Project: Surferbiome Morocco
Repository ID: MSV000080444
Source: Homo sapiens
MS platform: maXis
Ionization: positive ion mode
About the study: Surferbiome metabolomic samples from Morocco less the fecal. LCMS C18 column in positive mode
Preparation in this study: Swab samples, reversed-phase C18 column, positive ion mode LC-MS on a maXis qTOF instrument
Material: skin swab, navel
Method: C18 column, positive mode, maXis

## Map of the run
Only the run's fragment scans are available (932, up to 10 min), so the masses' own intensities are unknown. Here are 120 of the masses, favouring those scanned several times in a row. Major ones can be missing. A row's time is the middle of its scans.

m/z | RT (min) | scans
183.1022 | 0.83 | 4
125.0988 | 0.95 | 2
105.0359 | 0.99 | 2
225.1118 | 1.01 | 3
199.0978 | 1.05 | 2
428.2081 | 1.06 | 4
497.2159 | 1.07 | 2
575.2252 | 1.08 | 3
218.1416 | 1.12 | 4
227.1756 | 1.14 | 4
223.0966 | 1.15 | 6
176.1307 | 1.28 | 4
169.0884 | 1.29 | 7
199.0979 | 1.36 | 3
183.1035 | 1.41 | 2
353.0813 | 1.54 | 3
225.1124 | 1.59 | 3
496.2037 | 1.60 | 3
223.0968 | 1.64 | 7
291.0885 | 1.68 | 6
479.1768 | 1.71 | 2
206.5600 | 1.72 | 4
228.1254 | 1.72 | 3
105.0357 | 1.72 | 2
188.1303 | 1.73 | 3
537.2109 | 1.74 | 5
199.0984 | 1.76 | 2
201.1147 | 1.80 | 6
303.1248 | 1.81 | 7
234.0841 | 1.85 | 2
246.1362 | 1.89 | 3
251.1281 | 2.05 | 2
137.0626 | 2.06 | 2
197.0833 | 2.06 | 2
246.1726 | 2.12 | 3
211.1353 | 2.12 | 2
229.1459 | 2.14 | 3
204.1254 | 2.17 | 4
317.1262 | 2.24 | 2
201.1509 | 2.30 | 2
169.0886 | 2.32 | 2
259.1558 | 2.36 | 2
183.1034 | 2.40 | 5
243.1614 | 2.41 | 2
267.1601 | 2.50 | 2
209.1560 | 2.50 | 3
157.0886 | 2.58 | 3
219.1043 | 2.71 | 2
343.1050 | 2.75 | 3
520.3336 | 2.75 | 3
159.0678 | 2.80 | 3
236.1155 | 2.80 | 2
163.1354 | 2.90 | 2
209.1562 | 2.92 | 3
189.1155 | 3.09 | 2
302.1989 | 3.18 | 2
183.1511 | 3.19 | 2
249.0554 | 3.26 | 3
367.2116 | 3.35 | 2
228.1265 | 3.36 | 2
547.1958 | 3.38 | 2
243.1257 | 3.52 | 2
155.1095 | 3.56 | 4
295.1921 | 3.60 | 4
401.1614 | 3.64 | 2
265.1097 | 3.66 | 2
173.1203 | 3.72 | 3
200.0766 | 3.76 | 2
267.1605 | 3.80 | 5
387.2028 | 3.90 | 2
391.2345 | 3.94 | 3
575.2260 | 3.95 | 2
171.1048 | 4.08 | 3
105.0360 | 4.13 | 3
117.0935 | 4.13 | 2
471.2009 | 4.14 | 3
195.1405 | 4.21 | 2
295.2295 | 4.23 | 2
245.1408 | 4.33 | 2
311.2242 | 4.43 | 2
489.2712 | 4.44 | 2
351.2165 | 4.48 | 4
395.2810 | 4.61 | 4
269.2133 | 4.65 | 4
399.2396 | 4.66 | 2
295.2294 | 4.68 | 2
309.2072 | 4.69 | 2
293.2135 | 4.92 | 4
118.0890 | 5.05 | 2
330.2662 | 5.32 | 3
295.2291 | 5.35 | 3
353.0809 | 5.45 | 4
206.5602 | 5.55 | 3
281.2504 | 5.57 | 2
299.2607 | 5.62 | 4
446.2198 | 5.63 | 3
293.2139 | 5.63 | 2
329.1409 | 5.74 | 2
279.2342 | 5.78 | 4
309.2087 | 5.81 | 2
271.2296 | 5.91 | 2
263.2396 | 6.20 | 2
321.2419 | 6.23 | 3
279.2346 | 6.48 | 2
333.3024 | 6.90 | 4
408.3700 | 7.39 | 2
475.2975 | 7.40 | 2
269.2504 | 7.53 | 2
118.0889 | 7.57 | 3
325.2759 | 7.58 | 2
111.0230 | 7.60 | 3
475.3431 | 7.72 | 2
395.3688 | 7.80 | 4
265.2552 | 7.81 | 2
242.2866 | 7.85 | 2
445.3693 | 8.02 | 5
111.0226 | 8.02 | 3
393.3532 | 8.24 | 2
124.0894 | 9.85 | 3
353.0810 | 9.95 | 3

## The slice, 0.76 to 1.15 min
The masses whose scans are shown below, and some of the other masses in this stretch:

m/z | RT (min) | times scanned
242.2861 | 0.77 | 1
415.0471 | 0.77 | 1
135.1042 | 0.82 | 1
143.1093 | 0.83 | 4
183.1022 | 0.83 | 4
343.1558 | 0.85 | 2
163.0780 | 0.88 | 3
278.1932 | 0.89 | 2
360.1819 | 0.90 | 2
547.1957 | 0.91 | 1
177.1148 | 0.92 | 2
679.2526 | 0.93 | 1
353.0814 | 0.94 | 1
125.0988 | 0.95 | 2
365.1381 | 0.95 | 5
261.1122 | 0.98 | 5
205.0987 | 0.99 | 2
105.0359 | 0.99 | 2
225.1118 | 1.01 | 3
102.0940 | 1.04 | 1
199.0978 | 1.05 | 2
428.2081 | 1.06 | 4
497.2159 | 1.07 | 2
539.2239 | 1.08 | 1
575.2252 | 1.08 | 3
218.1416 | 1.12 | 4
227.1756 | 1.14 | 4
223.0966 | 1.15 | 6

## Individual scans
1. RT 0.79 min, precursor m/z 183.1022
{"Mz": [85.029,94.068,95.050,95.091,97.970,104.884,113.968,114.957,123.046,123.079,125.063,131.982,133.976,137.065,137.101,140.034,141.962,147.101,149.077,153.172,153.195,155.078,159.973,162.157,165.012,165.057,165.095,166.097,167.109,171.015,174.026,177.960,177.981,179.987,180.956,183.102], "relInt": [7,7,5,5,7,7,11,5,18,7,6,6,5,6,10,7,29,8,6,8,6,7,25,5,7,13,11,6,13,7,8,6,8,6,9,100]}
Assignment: Tentative composition C10H15O3+.

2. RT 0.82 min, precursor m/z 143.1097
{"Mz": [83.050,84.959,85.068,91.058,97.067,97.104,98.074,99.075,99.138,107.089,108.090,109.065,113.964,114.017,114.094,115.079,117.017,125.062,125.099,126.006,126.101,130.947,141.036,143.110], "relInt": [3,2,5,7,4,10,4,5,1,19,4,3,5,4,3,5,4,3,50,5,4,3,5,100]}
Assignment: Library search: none. Formula: undetermined. Precursor loses H2O to 125.099, 2 H2O to 107.089, CH2O2 to 97.104. Low-mass fragments fit 125.099 C8H13O+.

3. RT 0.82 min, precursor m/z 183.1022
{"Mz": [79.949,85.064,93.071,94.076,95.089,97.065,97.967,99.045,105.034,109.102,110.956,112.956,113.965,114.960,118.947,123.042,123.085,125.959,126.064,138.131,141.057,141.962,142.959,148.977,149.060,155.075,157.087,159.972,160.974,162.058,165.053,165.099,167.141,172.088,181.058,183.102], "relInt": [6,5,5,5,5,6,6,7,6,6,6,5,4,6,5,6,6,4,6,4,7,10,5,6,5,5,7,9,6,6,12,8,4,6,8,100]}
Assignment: Tentative composition C10H15O3+. This scan alone may not settle the call.

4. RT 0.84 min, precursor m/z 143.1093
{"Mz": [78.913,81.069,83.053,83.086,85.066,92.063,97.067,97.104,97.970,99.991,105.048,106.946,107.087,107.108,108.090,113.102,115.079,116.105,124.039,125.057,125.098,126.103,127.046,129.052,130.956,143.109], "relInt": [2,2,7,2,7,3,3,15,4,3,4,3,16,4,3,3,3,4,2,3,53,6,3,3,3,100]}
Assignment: Likely formula C8H14O2 ([M+H]+, ion C8H15O2+). This scan alone may not settle the call. Confidence 0.89.
Structure candidates for C8H14O2 [M+H]+, most likely first: gamma-Octanolactone, CCCCC1CCC(=O)O1 (9%) | 3,6-Octanedione, CCC(=O)CCC(=O)CC (4%) | 6-methylheptane-2,5-dione, CC(=O)CCC(=O)C(C)C (3%) | 3-methylheptane-2,6-dione, CC(=O)CCC(C)C(C)=O (3%) | 2,5-Octanedione, CCCC(=O)CCC(C)=O (3%) | none of these (78%)
Assigned peaks: m/z 81.069 C6H9+ | m/z 85.066 C5H9O+ | m/z 97.067 C6H9O+ | m/z 107.087 C8H11+ | m/z 125.098 C8H13O+ | m/z 143.109 C8H15O2+ (precursor)

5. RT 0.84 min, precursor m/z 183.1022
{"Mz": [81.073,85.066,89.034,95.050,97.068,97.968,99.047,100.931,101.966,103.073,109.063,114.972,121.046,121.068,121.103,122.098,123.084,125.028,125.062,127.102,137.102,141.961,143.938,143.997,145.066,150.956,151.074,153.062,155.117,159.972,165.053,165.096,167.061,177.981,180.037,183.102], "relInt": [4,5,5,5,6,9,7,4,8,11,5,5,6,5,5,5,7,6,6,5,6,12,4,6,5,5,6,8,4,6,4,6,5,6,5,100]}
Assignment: The ion is C10H15O3+. This scan alone may not settle the call.

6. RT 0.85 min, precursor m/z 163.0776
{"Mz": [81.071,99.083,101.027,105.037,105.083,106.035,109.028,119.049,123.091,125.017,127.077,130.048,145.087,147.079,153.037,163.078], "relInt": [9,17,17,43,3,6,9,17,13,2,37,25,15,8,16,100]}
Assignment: Tentative composition C10H11O2+. This scan alone may not settle the call. Some main peaks are unassigned, so the spectrum may be mixed.

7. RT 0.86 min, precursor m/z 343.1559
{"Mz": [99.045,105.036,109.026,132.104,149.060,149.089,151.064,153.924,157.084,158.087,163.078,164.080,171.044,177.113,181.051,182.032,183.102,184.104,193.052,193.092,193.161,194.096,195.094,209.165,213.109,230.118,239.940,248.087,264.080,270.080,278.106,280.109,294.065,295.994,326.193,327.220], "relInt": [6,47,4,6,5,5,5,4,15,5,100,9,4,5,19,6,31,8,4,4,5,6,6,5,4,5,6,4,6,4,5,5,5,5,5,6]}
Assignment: [M+H]+ of C20H22O5; probably Di(propylene glycol) dibenzoate, CC(COCC(C)OC(=O)c1ccccc1)OC(=O)c1ccccc1 or a near isomer. Confidence 0.74.
Structure candidates for C20H22O5 [M+H]+, most likely first: Di(propylene glycol) dibenzoate, CC(COCC(C)OC(=O)c1ccccc1)OC(=O)c1ccccc1 (43%) | 3-(3-benzoyloxypropoxy)propyl benzoate, O=C(OCCCOCCCOC(=O)c1ccccc1)c1ccccc1 (10%) | 2-(2-benzoyloxypropoxy)propyl benzoate, CC(COC(=O)c1ccccc1)OCC(C)OC(=O)c1ccccc1 (7%) | none of these (40%)
Assigned peaks: m/z 99.045 C5H7O2+ | m/z 105.036 C7H5O+ | m/z 149.060 C9H9O2+ | m/z 163.078 C10H11O2+ | m/z 171.044 C11H7O2+ | m/z 181.051 C9H9O4+ | m/z 183.102 C10H15O3+ | m/z 193.052 C10H9O4+

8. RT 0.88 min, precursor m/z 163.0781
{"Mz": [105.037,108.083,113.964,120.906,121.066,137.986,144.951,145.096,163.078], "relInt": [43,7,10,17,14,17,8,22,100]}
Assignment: Tentative composition C10H11O2+. This scan alone may not settle the call.

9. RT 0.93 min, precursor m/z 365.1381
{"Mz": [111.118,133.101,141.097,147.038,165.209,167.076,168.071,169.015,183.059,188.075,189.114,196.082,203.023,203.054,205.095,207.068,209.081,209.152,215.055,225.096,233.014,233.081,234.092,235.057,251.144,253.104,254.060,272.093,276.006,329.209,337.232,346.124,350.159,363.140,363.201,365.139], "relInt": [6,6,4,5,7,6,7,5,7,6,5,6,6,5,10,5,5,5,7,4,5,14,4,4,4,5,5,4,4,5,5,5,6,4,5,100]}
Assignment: Tentative composition C20H22NaO5+. This ion alone may not settle the call.

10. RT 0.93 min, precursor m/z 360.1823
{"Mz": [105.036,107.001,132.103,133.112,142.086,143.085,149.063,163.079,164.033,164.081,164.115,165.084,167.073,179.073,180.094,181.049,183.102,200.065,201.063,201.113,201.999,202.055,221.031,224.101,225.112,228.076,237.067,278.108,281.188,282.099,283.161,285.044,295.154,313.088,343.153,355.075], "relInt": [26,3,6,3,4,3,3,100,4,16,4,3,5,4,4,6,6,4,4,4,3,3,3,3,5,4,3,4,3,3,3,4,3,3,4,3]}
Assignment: Tentative composition C20H26NO5+. Some main peaks are unassigned, so the spectrum may be mixed.

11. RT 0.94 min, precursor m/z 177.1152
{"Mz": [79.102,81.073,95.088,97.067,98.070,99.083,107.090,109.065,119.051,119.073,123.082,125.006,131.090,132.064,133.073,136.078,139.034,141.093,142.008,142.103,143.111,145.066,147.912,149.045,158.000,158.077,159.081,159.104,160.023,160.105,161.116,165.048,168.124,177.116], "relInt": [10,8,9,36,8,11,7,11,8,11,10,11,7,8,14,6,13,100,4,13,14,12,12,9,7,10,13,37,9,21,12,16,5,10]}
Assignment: The ion is C8H17O4+. This scan alone may not settle the call.

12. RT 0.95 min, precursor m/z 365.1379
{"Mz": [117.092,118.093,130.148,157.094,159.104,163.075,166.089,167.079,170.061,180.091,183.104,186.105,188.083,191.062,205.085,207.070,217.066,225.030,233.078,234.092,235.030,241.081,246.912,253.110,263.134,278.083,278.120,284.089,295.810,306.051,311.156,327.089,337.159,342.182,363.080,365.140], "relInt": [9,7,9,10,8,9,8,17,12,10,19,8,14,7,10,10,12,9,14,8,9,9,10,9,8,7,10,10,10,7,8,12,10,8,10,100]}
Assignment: The ion is C20H22NaO5+. This ion alone may not settle the call.

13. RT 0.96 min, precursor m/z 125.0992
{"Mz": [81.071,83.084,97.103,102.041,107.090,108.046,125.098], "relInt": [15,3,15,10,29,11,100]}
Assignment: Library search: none. Formula: undetermined. Precursor loses H2O to 107.090. Low-mass fragments fit 97.103 C7H13+, 81.071 C6H9+.

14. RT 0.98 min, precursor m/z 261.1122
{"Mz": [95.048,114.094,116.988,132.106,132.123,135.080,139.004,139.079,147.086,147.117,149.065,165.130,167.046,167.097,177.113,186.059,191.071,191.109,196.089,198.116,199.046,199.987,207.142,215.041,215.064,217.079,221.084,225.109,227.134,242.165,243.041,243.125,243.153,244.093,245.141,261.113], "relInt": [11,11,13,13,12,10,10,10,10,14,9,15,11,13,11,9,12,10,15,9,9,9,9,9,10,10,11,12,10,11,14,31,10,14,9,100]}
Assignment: Tentative composition C13H18NaO4+. This ion alone may not settle the call.

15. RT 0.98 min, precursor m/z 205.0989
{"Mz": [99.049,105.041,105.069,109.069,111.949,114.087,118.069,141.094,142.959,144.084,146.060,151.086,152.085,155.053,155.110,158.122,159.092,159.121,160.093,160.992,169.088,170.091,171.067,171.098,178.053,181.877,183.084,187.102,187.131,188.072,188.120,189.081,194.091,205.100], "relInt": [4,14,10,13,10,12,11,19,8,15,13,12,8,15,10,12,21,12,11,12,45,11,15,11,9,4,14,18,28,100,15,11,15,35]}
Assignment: Likely formula C11H12N2O2 ([M+H]+, ion C11H13N2O2+). Some main peaks are unassigned, so the spectrum may be mixed.

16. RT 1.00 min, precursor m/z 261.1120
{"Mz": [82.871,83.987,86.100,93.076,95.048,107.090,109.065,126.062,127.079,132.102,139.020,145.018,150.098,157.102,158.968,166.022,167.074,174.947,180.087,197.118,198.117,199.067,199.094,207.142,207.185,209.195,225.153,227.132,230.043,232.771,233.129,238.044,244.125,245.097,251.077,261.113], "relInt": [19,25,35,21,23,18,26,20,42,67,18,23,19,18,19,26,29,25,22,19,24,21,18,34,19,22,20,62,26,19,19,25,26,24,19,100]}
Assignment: Tentative composition C13H18NaO4+. This ion alone may not settle the call. Some main peaks are unassigned, so the spectrum may be mixed.

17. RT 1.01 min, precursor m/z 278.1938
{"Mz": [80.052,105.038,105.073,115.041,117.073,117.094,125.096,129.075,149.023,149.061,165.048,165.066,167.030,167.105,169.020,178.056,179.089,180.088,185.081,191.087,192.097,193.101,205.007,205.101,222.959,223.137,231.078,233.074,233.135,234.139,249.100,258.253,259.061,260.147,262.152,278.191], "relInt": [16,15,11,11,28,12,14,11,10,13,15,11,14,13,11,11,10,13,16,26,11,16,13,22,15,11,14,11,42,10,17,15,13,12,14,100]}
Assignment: Tentative composition C20H24N+. This scan alone may not settle the call. Some main peaks are unassigned, so the spectrum may be mixed.

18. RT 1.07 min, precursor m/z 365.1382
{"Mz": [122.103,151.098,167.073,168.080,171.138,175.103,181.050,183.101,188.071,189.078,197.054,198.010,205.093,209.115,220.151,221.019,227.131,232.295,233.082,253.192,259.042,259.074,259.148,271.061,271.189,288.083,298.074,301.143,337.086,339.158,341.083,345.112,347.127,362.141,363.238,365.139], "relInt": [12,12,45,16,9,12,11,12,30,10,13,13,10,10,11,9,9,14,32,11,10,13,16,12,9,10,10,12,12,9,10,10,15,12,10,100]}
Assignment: Tentative composition C20H22NaO5+. This ion alone may not settle the call.

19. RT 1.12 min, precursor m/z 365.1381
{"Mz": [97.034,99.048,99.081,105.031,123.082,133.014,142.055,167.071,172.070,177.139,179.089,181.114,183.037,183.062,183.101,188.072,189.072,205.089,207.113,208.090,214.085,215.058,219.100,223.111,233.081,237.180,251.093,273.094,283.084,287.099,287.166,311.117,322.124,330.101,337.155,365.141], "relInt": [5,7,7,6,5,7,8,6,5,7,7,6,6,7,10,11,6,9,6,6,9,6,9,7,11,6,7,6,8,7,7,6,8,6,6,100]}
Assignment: Tentative composition C20H22NaO5+. This ion alone may not settle the call.

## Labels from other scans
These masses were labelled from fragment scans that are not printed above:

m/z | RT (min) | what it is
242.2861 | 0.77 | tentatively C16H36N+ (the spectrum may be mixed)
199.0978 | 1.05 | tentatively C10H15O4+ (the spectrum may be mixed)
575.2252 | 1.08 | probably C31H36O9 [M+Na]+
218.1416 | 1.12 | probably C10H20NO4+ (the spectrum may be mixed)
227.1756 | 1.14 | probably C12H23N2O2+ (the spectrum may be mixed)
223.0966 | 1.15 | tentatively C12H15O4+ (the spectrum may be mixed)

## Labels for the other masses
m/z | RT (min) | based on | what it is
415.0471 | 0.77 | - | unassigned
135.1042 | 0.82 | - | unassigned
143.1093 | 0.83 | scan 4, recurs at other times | probably C8H14O2 [M+H]+ (perhaps background, or a peak's tail)
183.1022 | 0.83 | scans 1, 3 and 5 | tentatively C10H15O3+
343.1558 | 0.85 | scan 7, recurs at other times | likely Di(propylene glycol) dibenzoate or an isomer, C20H22O5 [M+H]+, usually a lab contaminant (perhaps background, or a peak's tail)
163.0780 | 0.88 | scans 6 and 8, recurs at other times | tentatively C10H11O2+ (the spectrum may be mixed) (perhaps background, or a peak's tail)
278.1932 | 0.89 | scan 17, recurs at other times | tentatively C20H24N+ (the spectrum may be mixed) (perhaps background, or a peak's tail)
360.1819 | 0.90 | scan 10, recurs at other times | tentatively C20H26NO5+ (the spectrum may be mixed) (perhaps background, or a peak's tail)
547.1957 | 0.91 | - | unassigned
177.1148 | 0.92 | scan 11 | probably C8H17O4+
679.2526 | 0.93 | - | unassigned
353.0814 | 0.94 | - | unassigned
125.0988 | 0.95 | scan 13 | unassigned
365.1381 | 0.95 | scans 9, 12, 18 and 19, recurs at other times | tentatively C20H22NaO5+ (perhaps background, or a peak's tail)
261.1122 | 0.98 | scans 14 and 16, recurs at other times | tentatively C13H18NaO4+ (perhaps background, or a peak's tail)
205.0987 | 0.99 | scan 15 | probably C11H12N2O2 [M+H]+ (the spectrum may be mixed)
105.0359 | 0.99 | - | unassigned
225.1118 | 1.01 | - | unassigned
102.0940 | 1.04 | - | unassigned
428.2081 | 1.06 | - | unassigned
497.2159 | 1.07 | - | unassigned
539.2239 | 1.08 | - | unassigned